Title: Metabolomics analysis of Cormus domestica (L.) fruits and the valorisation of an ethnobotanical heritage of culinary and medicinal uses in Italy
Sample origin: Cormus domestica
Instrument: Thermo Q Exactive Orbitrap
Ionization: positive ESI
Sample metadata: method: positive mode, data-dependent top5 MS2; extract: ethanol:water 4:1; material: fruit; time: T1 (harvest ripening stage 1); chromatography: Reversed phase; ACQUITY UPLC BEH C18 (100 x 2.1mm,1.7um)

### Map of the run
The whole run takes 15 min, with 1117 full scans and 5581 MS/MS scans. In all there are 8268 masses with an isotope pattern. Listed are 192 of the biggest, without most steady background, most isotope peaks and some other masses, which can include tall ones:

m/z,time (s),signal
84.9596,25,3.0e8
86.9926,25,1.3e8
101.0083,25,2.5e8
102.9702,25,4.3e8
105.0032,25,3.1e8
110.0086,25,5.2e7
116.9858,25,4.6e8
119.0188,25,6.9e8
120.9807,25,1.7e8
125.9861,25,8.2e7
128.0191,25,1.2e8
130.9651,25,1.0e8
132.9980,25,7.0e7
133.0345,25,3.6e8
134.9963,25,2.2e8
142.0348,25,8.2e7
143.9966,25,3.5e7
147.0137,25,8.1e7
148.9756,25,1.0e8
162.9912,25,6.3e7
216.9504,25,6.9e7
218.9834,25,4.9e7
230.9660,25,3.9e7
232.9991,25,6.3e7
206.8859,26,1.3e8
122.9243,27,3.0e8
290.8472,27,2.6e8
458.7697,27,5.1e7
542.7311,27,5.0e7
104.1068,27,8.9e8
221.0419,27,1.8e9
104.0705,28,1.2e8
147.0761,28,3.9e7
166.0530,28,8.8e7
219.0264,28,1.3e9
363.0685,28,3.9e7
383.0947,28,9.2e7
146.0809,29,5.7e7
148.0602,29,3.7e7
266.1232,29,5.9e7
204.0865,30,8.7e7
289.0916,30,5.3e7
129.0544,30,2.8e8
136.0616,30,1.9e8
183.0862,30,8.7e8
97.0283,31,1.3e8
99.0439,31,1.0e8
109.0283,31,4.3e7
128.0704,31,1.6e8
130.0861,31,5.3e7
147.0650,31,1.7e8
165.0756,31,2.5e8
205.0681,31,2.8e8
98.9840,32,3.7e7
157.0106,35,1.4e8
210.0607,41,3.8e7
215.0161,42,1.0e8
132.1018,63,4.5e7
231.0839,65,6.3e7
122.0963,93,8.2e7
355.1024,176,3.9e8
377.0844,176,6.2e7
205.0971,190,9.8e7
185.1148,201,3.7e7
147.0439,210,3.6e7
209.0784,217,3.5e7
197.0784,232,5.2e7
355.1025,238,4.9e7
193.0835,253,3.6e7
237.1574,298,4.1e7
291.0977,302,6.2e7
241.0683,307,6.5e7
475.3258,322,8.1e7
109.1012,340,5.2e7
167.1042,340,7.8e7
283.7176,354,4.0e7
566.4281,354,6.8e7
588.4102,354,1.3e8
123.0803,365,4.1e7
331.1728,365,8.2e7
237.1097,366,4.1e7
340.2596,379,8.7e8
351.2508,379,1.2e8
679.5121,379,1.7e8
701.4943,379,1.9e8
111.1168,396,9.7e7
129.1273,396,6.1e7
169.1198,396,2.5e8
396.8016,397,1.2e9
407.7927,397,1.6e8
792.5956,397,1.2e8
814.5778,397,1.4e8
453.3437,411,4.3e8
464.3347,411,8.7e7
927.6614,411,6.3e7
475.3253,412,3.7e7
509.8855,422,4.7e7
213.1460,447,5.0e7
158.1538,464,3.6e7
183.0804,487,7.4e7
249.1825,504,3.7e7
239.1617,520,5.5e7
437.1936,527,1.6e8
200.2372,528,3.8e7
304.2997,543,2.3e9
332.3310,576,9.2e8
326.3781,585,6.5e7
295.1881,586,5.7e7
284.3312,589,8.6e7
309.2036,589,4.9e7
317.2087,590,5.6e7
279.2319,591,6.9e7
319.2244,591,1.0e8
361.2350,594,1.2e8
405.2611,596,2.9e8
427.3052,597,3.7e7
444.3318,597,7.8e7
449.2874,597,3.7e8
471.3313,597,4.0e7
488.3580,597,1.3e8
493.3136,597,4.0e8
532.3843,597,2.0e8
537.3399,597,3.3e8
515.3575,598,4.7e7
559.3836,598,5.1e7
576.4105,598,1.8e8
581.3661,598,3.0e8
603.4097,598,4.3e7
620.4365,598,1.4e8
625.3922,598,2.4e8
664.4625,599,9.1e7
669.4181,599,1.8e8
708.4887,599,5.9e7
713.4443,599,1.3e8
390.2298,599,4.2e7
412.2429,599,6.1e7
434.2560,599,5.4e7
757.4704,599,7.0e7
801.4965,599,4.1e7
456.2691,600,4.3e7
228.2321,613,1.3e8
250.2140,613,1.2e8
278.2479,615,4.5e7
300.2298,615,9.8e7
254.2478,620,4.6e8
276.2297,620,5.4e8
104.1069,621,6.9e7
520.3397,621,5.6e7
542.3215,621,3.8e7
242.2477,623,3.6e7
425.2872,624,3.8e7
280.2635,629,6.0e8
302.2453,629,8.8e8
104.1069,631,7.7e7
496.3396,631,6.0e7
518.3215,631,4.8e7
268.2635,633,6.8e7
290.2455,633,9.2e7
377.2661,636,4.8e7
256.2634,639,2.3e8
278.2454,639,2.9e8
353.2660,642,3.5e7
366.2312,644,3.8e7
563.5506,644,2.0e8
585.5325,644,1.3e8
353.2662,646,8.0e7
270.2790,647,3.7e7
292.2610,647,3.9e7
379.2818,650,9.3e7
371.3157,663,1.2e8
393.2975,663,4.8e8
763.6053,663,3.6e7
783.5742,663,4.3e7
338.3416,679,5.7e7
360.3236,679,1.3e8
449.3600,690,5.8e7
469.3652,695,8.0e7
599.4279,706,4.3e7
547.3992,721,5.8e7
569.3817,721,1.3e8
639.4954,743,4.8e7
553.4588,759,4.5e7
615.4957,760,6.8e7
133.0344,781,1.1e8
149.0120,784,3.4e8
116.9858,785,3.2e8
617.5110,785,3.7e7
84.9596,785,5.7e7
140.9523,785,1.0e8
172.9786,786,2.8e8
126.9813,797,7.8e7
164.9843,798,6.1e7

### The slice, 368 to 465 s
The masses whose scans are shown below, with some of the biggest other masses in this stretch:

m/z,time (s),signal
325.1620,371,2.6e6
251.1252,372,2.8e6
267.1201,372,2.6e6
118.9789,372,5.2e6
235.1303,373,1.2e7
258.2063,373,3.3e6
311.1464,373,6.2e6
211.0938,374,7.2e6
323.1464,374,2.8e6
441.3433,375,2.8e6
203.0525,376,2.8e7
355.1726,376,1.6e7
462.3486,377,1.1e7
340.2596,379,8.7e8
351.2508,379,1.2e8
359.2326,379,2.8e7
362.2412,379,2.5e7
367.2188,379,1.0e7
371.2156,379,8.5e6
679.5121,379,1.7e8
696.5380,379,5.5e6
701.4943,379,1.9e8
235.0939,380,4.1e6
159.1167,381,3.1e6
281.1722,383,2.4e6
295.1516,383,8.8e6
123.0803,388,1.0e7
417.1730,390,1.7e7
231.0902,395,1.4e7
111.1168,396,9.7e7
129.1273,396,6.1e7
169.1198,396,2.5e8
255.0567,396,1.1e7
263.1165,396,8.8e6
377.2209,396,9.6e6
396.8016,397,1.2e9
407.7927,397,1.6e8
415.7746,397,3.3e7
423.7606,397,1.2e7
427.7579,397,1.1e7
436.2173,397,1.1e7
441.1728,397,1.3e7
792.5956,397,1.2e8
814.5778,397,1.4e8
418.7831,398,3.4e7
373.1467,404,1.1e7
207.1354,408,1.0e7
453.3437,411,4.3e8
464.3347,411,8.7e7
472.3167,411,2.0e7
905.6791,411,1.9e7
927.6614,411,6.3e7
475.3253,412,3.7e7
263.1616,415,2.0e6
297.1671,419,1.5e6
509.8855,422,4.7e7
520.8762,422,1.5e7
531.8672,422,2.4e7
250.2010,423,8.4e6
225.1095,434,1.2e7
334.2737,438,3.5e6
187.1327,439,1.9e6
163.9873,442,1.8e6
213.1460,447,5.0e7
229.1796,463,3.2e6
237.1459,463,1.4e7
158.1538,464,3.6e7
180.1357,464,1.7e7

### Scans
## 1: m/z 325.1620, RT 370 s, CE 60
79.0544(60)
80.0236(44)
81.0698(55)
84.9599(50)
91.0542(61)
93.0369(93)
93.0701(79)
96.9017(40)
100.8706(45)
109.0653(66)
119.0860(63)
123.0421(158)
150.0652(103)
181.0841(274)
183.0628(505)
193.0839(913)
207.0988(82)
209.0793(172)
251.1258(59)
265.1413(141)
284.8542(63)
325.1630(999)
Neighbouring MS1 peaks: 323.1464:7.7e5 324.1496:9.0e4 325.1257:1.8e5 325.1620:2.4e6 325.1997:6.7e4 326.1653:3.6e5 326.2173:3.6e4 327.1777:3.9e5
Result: C15H26NaO6+; most likely C15H26O6 as [M+Na]+. No structure assigned. Confidence 0.84.
Annotated peaks:
  79.0544 = C6H7+
  81.0698 = C6H9+
  91.0542 = C7H7+
  93.0701 = C7H9+
  109.0653 = C7H9O+
  119.0860 = C9H11+
  123.0421 = C5H8NaO2+
  181.0841 = C8H14NaO3+ (loss of C7H12O3)
  183.0628 = C7H12NaO4+ (loss of C8H14O2)
  193.0839 = C9H14NaO3+ (loss of C6H12O3)
  207.0988 = C10H16NaO3+ (loss of C5H10O3)
  209.0793 = C9H14NaO4+ (loss of C6H12O2)
  251.1258 = C12H20NaO4+ (loss of C3H6O2)
  265.1413 = C13H22NaO4+ (loss of C2H4O2)
  325.1630 = C15H26NaO6+ (precursor)

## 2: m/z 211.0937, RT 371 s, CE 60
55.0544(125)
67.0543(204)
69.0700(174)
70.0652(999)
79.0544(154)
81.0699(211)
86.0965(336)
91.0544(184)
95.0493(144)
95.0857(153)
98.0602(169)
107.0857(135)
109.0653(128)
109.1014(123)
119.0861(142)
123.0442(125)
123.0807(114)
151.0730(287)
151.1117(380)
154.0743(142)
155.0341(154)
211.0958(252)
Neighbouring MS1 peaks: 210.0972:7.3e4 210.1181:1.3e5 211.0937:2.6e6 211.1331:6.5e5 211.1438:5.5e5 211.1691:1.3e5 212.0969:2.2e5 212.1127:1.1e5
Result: Mass differences fit C2H4O2 to 151.0730. Small ions: 109.1014 C8H13+, 95.0857 C7H11+, 81.0699 C6H9+, 70.0652 C4H8N+, 69.0700 C5H9+, 67.0543 C5H7+, 55.0544 C4H7+. Possible markers: 70.0652 (proline immonium).

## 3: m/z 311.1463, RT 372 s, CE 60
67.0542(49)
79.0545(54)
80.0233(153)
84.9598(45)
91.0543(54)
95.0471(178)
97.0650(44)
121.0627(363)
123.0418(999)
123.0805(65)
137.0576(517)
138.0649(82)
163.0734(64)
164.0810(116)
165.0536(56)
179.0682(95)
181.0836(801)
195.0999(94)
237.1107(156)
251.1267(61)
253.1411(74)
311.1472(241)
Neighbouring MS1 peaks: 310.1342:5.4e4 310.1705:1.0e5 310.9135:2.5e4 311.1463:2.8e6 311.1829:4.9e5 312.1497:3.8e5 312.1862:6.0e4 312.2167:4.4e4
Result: C14H24NaO6+; most likely C14H24O6 as [M+Na]+. No structure assigned. This scan alone may not settle the call. Confidence 0.72.
Annotated peaks:
  67.0542 = C5H7+
  79.0545 = C6H7+
  91.0543 = C7H7+
  95.0471 = C4H8NaO+
  97.0650 = C6H9O+
  121.0627 = C6H10NaO+ (loss of C8H14O5)
  123.0418 = C5H8NaO2+ (loss of C9H16O4)
  123.0805 = C8H11O+ (loss of C6H13NaO5)
  137.0576 = C6H10NaO2+ (loss of C8H14O4)
  163.0734 = C8H12NaO2+ (loss of C6H12O4)
  179.0682 = C8H12NaO3+ (loss of C6H12O3)
  181.0836 = C8H14NaO3+ (loss of C6H10O3)
  195.0999 = C9H16NaO3+ (loss of C5H8O3)
  237.1107 = C11H18NaO4+ (loss of C3H6O2)
  253.1411 = C12H22NaO4+ (loss of C2H2O2)
  311.1472 = C14H24NaO6+ (precursor)

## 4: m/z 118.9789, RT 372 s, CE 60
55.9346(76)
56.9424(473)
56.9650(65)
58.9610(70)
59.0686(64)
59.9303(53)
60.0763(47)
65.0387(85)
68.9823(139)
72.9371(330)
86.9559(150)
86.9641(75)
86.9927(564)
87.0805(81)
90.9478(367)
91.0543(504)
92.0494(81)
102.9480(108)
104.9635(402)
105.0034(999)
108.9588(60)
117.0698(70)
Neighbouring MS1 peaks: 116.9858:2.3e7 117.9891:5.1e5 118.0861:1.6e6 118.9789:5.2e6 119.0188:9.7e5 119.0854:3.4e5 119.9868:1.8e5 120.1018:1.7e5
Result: Mass differences fit C2H4 to 90.9478, C2H6O to 72.9371.

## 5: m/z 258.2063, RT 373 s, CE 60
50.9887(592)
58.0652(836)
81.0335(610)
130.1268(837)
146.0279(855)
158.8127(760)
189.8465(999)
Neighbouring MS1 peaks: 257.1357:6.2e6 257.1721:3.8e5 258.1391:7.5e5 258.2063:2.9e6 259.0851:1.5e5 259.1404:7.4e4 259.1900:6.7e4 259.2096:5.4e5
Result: Composition C14H28NO3+; not identified further. This scan alone may not settle the call.

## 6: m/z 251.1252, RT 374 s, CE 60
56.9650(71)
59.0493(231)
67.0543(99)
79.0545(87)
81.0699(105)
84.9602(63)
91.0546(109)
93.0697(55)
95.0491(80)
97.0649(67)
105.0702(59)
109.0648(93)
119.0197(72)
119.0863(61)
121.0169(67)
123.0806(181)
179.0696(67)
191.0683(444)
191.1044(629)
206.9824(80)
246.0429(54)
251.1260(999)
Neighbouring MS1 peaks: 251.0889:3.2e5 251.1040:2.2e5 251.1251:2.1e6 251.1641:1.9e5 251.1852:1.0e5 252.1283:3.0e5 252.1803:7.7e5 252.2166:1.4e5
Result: C12H20NaO4+; most likely C12H20O4 as [M+Na]+. No structure assigned. This scan alone may not settle the call. Confidence 0.87.
Annotated peaks:
  59.0493 = C3H7O+ (loss of C9H13NaO3)
  67.0543 = C5H7+ (loss of C7H13NaO4)
  79.0545 = C6H7+ (loss of C6H13NaO4)
  81.0699 = C6H9+ (loss of C6H11NaO4)
  91.0546 = C7H7+
  93.0697 = C7H9+ (loss of C5H11NaO4)
  95.0491 = C6H7O+ (loss of C6H13NaO3)
  97.0649 = C6H9O+ (loss of C6H11NaO3)
  105.0702 = C8H9+
  109.0648 = C7H9O+ (loss of C5H11NaO3)
  119.0863 = C9H11+
  123.0806 = C8H11O+ (loss of C4H9NaO3)
  191.0683 = C9H12NaO3+ (loss of C3H8O)
  191.1044 = C10H16NaO2+ (loss of C2H4O2)
  251.1260 = C12H20NaO4+ (precursor)

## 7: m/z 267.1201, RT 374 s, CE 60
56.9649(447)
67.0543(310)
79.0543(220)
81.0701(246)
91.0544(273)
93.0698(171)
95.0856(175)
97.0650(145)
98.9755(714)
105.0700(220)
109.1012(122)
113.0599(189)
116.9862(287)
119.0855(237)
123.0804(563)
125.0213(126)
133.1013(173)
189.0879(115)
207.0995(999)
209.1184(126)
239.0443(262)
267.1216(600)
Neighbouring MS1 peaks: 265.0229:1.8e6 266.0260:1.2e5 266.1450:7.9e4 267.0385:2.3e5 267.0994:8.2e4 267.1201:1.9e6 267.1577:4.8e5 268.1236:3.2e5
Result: Ion formula probably C12H20NaO5+. This spectrum alone may not be enough to confirm it. Confidence 0.63.
Annotated peaks:
  67.0543 = C5H7+
  79.0543 = C6H7+ (loss of C6H13NaO5)
  81.0701 = C6H9+ (loss of C6H11NaO5)
  91.0544 = C7H7+
  93.0698 = C7H9+ (loss of C5H11NaO5)
  95.0856 = C7H11+ (loss of C5H9NaO5)
  97.0650 = C6H9O+ (loss of C6H11NaO4)
  105.0700 = C8H9+
  109.1012 = C8H13+ (loss of C4H7NaO5)
  113.0599 = C6H9O2+ (loss of C6H11NaO3)
  119.0855 = C9H11+
  123.0804 = C8H11O+ (loss of C4H9NaO4)
  125.0213 = C4H6NaO3+ (loss of C8H14O2)
  133.1013 = C10H13+
  189.0879 = C10H14NaO2+ (loss of C2H6O3)
  207.0995 = C10H16NaO3+ (loss of C2H4O2)
  267.1216 = C12H20NaO5+ (precursor)

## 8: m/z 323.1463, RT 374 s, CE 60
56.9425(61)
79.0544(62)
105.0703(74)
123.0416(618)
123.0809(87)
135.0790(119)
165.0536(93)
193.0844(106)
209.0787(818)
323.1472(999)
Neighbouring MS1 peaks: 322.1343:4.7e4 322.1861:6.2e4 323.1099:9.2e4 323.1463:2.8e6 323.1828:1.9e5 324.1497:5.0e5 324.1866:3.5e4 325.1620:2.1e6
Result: C15H24NaO6+; most likely C15H24O6 as [M+Na]+. No structure assigned. Confidence 0.79.
Annotated peaks:
  79.0544 = C6H7+
  105.0703 = C8H9+
  123.0416 = C5H8NaO2+
  123.0809 = C8H11O+
  135.0790 = C7H12NaO+ (loss of C8H12O5)
  193.0844 = C9H14NaO3+ (loss of C6H10O3)
  209.0787 = C9H14NaO4+ (loss of C6H10O2)
  323.1472 = C15H24NaO6+ (precursor)

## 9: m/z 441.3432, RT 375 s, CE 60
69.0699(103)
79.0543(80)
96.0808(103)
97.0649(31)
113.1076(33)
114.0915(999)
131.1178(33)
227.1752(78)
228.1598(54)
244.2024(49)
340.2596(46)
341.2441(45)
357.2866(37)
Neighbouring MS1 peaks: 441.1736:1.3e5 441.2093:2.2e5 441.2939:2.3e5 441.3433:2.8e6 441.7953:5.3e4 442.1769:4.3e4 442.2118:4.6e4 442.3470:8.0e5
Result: Ion formula probably C23H45N4O4+. Confidence 0.68.
Annotated peaks:
  69.0699 = C5H9+
  79.0543 = C6H7+
  96.0808 = C6H10N+
  114.0915 = C6H12NO+
  227.1752 = C12H23N2O2+
  228.1598 = C12H22NO3+
  244.2024 = C12H26N3O2+ (loss of C11H19NO2)
  340.2596 = C18H34N3O3+ (loss of C5H11NO)
  341.2441 = C18H33N2O4+ (loss of C5H12N2)

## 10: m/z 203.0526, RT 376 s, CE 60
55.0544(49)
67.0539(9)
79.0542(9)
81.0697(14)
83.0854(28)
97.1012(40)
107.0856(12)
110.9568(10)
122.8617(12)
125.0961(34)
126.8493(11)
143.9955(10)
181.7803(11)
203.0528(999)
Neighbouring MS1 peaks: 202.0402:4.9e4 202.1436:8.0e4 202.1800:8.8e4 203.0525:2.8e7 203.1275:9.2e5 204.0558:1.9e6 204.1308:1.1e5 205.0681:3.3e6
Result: Ion formula probably C6H12NaO6+.

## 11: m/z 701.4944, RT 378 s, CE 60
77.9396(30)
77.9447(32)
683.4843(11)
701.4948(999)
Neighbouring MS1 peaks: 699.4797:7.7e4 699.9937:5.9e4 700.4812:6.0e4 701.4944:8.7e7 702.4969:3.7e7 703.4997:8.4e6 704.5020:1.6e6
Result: Ion formula probably C36H66N6NaO6+. This ion alone may not settle the call.

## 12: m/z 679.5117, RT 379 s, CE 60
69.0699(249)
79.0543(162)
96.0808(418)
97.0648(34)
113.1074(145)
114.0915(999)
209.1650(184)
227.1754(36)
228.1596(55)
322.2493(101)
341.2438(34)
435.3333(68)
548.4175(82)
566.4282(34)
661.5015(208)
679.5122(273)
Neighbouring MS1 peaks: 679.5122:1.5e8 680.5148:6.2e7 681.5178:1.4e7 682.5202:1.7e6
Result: Elutes with scan 11, and together they fit one molecule, C36H66N6O6, as [M+Na]+ there and [M+H]+ here. [M+H]+ of C36H66N6O6, probably O=C1CCCCCNC(=O)CCCCCNC(=O)CCCCCNC(=O)CCCCCNC(=O)CCCCCNC(=O)CCCCCN1. Confidence 0.73. Likely class: Lactams.
Annotated peaks:
  69.0699 = C5H9+
  79.0543 = C6H7+
  96.0808 = C6H10N+
  113.1074 = C6H13N2+
  114.0915 = C6H12NO+
  209.1650 = C12H21N2O+
  228.1596 = C12H22NO3+
  322.2493 = C18H32N3O2+
  435.3333 = C24H43N4O3+
  548.4175 = C30H54N5O4+ (loss of C6H13NO2)
  661.5015 = C36H65N6O5+ (loss of H2O)
  679.5122 = C36H67N6O6+ (precursor)
Ranked candidates for C36H66N6O6 [M+H]+:
  73% O=C1CCCCCNC(=O)CCCCCNC(=O)CCCCCNC(=O)CCCCCNC(=O)CCCCCNC(=O)CCCCCN1
  27% other

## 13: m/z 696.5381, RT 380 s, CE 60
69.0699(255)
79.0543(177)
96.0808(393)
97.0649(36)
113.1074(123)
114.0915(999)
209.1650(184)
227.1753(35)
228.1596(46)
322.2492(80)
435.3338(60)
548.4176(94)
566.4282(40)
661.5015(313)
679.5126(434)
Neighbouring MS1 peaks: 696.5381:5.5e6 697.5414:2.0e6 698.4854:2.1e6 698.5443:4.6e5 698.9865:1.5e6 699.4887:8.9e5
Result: Elutes with scan 12, and together they fit one molecule, C36H66N6O6, as [M+H]+ there and [M+NH4]+ here. [M+NH4]+ of C36H66N6O6; best candidate, uncertain: O=C1CCCCCNC(=O)CCCCCNC(=O)CCCCCNC(=O)CCCCCNC(=O)CCCCCNC(=O)CCCCCN1. Confidence 0.58.
Annotated peaks:
  69.0699 = C5H9+
  79.0543 = C6H7+
  96.0808 = C6H10N+
  113.1074 = C6H13N2+
  114.0915 = C6H12NO+
  209.1650 = C12H21N2O+
  228.1596 = C12H22NO3+
  322.2492 = C18H32N3O2+
  435.3338 = C24H43N4O3+
  548.4176 = C30H54N5O4+ (loss of C6H16N2O2)
  661.5015 = C36H65N6O5+ (loss of H2O + NH3)
  679.5126 = C36H67N6O6+ (loss of NH3)
Ranked candidates for C36H66N6O6 [M+NH4]+:
  58% O=C1CCCCCNC(=O)CCCCCNC(=O)CCCCCNC(=O)CCCCCNC(=O)CCCCCNC(=O)CCCCCN1
  42% other

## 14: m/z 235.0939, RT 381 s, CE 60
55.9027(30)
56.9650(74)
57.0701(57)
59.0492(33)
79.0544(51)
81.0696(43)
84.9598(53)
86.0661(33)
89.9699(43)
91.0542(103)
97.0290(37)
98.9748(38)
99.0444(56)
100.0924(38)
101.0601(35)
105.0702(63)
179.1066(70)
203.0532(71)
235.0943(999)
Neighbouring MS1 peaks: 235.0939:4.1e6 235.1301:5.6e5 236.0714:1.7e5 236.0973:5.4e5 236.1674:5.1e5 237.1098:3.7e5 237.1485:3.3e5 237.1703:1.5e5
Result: C11H16NaO4+; most likely C11H16O4 as [M+Na]+. No structure assigned. This scan alone may not settle the call. Confidence 0.73.
Annotated peaks:
  57.0701 = C4H9+ (loss of C7H7NaO4)
  59.0492 = C3H7O+ (loss of C8H9NaO3)
  79.0544 = C6H7+ (loss of C5H9NaO4)
  81.0696 = C6H9+ (loss of C5H7NaO4)
  91.0542 = C7H7+ (loss of C4H9NaO4)
  97.0290 = C5H5O2+ (loss of C6H11NaO2)
  99.0444 = C5H7O2+ (loss of C6H9NaO2)
  101.0601 = C5H9O2+ (loss of C6H7NaO2)
  105.0702 = C8H9+ (loss of C3H7NaO4)
  235.0943 = C11H16NaO4+ (precursor)

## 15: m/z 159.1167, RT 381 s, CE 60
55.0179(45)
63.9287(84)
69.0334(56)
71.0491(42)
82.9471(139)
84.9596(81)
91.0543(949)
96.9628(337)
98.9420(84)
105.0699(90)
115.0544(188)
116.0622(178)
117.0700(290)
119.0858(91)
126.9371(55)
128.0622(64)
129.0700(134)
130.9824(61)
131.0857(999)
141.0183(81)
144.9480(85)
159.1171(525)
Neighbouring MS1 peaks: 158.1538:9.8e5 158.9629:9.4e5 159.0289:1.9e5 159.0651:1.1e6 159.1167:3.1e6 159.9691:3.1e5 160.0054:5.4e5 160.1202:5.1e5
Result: Ion formula probably C12H15+. Confidence 0.81.
Annotated peaks:
  91.0543 = C7H7+ (loss of C5H8)
  105.0699 = C8H9+ (loss of C4H6)
  115.0544 = C9H7+ (loss of C3H8)
  116.0622 = C9H8+•
  117.0700 = C9H9+ (loss of C3H6)
  119.0858 = C9H11+ (loss of C3H4)
  129.0700 = C10H9+ (loss of C2H6)
  131.0857 = C10H11+ (loss of C2H4)
  159.1171 = C12H15+ (precursor)

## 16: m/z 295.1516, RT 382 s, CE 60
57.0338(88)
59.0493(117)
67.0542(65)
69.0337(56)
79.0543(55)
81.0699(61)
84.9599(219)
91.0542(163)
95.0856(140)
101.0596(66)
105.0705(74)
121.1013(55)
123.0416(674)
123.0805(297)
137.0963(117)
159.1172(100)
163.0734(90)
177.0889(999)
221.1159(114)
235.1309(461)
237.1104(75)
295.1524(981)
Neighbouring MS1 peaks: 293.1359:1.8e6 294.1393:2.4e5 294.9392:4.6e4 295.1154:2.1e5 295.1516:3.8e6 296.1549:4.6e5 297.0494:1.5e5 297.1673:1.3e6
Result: Ion formula probably C14H24NaO5+. Confidence 0.50.
Annotated peaks:
  57.0338 = C3H5O+
  59.0493 = C3H7O+
  67.0542 = C5H7+
  69.0337 = C4H5O+
  79.0543 = C6H7+
  81.0699 = C6H9+
  91.0542 = C7H7+
  95.0856 = C7H11+
  101.0596 = C5H9O2+ (loss of C9H15NaO3)
  105.0705 = C8H9+
  121.1013 = C9H13+ (loss of C5H11NaO5)
  123.0416 = C5H8NaO2+ (loss of C9H16O3)
  123.0805 = C8H11O+ (loss of C6H13NaO4)
  137.0963 = C9H13O+ (loss of C5H11NaO4)
  159.1172 = C12H15+
  163.0734 = C8H12NaO2+ (loss of C6H12O3)
  177.0889 = C9H14NaO2+ (loss of C5H10O3)
  221.1159 = C11H18NaO3+ (loss of C3H6O2)
  235.1309 = C12H20NaO3+ (loss of C2H4O2)
  237.1104 = C11H18NaO4+ (loss of C3H6O)
  295.1524 = C14H24NaO5+ (precursor)

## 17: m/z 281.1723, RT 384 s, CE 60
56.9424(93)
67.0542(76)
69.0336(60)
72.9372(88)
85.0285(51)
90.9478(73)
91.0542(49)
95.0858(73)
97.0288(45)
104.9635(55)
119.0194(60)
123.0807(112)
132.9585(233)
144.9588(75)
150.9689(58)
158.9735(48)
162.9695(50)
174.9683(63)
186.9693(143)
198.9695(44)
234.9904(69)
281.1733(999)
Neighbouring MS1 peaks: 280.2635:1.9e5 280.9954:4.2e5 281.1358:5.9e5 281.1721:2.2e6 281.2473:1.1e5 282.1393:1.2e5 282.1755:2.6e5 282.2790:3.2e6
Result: C14H26NaO4+; most likely C14H26O4 as [M+Na]+. No structure assigned.

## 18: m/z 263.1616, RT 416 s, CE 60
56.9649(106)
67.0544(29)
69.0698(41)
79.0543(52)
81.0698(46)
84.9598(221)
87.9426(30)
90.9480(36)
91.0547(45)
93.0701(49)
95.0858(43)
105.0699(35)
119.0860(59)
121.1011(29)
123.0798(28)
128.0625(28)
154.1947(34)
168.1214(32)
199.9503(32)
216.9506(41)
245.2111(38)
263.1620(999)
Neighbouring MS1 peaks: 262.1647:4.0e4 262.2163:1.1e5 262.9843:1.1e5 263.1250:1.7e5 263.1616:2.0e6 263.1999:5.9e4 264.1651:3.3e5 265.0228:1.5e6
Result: Ion formula probably C14H24NaO3+. This spectrum alone may not be enough to confirm it.

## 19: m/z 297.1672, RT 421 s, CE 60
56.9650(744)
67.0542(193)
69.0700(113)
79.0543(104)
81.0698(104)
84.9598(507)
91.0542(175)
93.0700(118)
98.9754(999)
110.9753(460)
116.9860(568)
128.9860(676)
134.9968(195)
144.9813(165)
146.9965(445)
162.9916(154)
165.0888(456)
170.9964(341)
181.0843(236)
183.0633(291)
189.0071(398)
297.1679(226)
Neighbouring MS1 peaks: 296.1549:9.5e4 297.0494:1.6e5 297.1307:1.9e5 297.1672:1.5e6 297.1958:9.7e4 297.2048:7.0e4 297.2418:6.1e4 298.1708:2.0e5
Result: Ion formula probably C14H26NaO5+. This ion alone may not settle the call. Some main peaks are unassigned, so the spectrum may be mixed.

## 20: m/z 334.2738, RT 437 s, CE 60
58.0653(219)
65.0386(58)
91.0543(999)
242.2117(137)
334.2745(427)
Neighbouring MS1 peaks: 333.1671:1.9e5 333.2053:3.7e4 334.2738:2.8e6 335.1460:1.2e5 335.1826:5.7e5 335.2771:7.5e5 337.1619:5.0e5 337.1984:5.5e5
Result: C21H36NO2+; most likely C21H36NO2 as [M]+. No structure assigned. Confidence 0.98. Likely class: Benzene and substituted derivatives.
Annotated peaks:
  58.0653 = C3H8N+
  65.0386 = C5H5+
  91.0543 = C7H7+
  242.2117 = C14H28NO2+ (loss of C7H8)
  334.2745 = C21H36NO2+ (precursor)
Ranked candidates for C21H36NO2 [M]+:
  20% C[N+](C)(CCCCCCCCCCCC(=O)O)Cc1ccccc1 (in silico)
  80% other

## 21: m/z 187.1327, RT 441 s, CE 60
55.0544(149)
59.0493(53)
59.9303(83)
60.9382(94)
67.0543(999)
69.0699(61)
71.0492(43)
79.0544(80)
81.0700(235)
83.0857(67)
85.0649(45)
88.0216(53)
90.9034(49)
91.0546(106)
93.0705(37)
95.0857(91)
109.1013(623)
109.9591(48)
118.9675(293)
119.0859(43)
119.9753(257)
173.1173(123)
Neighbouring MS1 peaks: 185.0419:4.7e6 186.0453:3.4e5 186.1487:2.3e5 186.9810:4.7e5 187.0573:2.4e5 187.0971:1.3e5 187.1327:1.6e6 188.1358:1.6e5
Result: C10H19O3+; most likely C10H18O3 as [M+H]+. No structure assigned. Confidence 0.86.
Annotated peaks:
  55.0544 = C4H7+ (loss of C6H12O3)
  59.0493 = C3H7O+ (loss of C7H12O2)
  67.0543 = C5H7+ (loss of C5H12O3)
  69.0699 = C5H9+ (loss of C5H10O3)
  71.0492 = C4H7O+ (loss of C6H12O2)
  79.0544 = C6H7+
  81.0700 = C6H9+ (loss of C4H10O3)
  83.0857 = C6H11+ (loss of C4H8O3)
  85.0649 = C5H9O+ (loss of C5H10O2)
  91.0546 = C7H7+
  95.0857 = C7H11+ (loss of C3H8O3)
  109.1013 = C8H13+ (loss of C2H6O3)
  119.0859 = C9H11+
  173.1173 = C9H17O3+ (loss of CH2)
Ranked candidates for C10H18O3 [M+H]+:
  6% Methyl 9-oxononanoate, COC(=O)CCCCCCCC=O
  4% methyl 2-formyloctanoate, CCCCCCC(C=O)C(=O)OC
  90% other

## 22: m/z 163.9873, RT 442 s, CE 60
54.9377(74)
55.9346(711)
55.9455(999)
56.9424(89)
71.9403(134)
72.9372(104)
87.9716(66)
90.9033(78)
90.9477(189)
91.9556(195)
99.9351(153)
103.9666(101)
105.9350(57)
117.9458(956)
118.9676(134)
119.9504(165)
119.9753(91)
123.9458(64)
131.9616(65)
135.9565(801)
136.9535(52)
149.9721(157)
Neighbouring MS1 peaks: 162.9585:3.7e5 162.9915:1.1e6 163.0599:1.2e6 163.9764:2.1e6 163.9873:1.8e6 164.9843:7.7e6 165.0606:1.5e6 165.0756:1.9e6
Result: Likely inorganic or metal-containing ion. Confidence 0.80. The spectrum may be mixed.

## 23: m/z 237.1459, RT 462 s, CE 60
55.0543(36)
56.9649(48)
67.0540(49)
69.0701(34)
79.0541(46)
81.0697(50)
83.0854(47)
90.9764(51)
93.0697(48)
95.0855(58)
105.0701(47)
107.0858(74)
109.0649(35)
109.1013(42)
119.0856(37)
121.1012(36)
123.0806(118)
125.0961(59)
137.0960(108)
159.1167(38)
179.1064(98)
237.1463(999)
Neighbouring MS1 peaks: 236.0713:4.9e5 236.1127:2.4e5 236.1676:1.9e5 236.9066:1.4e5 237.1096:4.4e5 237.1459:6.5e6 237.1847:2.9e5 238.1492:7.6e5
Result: Composition C12H22NaO3+; not identified further. This ion alone may not settle the call. Confidence 0.98.
Annotated peaks:
  55.0543 = C4H7+ (loss of C8H15NaO3)
  67.0540 = C5H7+ (loss of C7H15NaO3)
  69.0701 = C5H9+ (loss of C7H13NaO3)
  79.0541 = C6H7+
  81.0697 = C6H9+ (loss of C6H13NaO3)
  83.0854 = C6H11+ (loss of C6H11NaO3)
  93.0697 = C7H9+
  95.0855 = C7H11+ (loss of C5H11NaO3)
  105.0701 = C8H9+
  107.0858 = C8H11+
  109.0649 = C7H9O+
  109.1013 = C8H13+ (loss of C4H9NaO3)
  119.0856 = C9H11+
  121.1012 = C9H13+
  123.0806 = C8H11O+
  125.0961 = C8H13O+ (loss of C4H9NaO2)
  137.0960 = C9H13O+
  159.1167 = C12H15+
  237.1463 = C12H22NaO3+ (precursor)

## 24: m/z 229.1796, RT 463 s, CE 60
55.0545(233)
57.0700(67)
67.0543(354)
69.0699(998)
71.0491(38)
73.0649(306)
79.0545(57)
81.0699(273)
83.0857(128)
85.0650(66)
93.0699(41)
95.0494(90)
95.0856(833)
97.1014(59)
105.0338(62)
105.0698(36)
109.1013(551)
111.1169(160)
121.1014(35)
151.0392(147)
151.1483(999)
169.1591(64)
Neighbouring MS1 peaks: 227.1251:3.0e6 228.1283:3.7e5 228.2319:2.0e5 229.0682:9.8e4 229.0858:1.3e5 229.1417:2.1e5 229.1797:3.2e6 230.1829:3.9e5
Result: C13H25O3+; most likely C13H24O3 as [M+H]+. No structure assigned. Confidence 0.76.
Annotated peaks:
  55.0545 = C4H7+ (loss of C9H18O3)
  57.0700 = C4H9+ (loss of C9H16O3)
  67.0543 = C5H7+ (loss of C8H18O3)
  69.0699 = C5H9+ (loss of C8H16O3)
  73.0649 = C4H9O+ (loss of C9H16O2)
  79.0545 = C6H7+
  81.0699 = C6H9+ (loss of C7H16O3)
  83.0857 = C6H11+ (loss of C7H14O3)
  85.0650 = C5H9O+ (loss of C8H16O2)
  93.0699 = C7H9+
  95.0494 = C6H7O+
  95.0856 = C7H11+ (loss of C6H14O3)
  97.1014 = C7H13+ (loss of C6H12O3)
  109.1013 = C8H13+ (loss of C5H12O3)
  111.1169 = C8H15+ (loss of C5H10O3)
  151.1483 = C11H19+ (loss of C2H6O3)
  169.1591 = C11H21O+ (loss of C2H4O2)

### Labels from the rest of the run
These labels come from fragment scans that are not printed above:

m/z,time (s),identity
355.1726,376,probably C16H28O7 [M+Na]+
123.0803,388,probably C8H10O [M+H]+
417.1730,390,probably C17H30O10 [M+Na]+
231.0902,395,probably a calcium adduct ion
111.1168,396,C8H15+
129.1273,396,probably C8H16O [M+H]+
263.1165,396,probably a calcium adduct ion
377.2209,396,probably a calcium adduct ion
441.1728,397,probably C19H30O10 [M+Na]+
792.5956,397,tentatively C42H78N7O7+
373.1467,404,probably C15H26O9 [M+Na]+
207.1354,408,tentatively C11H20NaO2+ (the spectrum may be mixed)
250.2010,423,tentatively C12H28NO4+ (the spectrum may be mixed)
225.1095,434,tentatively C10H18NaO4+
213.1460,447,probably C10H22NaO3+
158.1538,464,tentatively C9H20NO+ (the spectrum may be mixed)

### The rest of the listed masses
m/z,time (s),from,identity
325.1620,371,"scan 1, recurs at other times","probably C15H26O6 [M+Na]+ (perhaps background, or a peak's tail)"
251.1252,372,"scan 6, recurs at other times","probably C12H20O4 [M+Na]+ (perhaps background, or a peak's tail)"
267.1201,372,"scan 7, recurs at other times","tentatively C12H20NaO5+ (perhaps background, or a peak's tail)"
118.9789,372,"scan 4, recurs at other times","unknown (perhaps background, or a peak's tail)"
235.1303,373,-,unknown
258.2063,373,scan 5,probably C14H28NO3+
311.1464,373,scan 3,probably C14H24O6 [M+Na]+
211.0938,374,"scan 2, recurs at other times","unknown (perhaps background, or a peak's tail)"
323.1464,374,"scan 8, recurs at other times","probably C15H24O6 [M+Na]+ (perhaps background, or a peak's tail)"
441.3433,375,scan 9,tentatively C23H45N4O4+
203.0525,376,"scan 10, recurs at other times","tentatively C6H12NaO6+ (perhaps background, or a peak's tail)"
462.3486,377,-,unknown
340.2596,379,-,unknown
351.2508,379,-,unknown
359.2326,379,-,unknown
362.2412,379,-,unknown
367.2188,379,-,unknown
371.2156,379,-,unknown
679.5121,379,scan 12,"likely O=C1CCCCCNC(=O)CCCCCNC(=O)CCCCCNC(=O)CCCCCNC(=O)CCCCCNC(=O)CCCCCN1, C36H66N6O6 [M+H]+, usually a lab contaminant"
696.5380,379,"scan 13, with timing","probably [M+NH4]+ of the molecule that gives 679.5121 (C36H66N6O6), usually a lab contaminant"
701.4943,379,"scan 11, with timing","probably [M+Na]+ of the molecule that gives 679.5121 (C36H66N6O6), usually a lab contaminant"
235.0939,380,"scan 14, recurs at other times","probably C11H16O4 [M+Na]+ (perhaps background, or a peak's tail)"
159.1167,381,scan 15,tentatively C12H15+
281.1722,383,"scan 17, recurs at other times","probably C14H26O4 [M+Na]+ (perhaps background, or a peak's tail)"
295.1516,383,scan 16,tentatively C14H24NaO5+
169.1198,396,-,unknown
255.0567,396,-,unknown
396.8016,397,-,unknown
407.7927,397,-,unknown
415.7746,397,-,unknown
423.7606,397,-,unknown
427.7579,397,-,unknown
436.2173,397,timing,probably [M+NH4]+ of the molecule that gives 441.1728 (C19H30O10)
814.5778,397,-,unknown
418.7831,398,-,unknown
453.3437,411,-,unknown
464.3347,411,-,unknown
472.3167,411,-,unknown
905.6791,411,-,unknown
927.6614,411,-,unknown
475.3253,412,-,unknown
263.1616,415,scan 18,tentatively C14H24NaO3+
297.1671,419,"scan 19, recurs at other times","tentatively C14H26NaO5+ (the spectrum may be mixed) (perhaps background, or a peak's tail)"
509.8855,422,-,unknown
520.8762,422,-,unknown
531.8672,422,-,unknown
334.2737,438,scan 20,probably C21H36NO2 [M]+
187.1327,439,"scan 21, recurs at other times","probably C10H18O3 [M+H]+ (perhaps background, or a peak's tail)"
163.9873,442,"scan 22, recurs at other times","probably an inorganic or metal-containing ion (perhaps background, or a peak's tail)"
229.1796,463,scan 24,probably C13H24O3 [M+H]+
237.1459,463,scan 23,probably C12H22NaO3+
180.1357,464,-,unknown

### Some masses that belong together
- At 379 s, 3 masses probably come from one molecule, likely O=C1CCCCCNC(=O)CCCCCNC(=O)CCCCCNC(=O)CCCCCNC(=O)CCCCCNC(=O)CCCCCN1 (C36H66N6O6), usually a lab contaminant: 679.5121 [M+H]+, 701.4943 [M+Na]+ and 696.5380 [M+NH4]+.
- At 397 s, 2 masses probably come from one molecule, C19H30O10: 441.1728 [M+Na]+ and 436.2173 [M+NH4]+.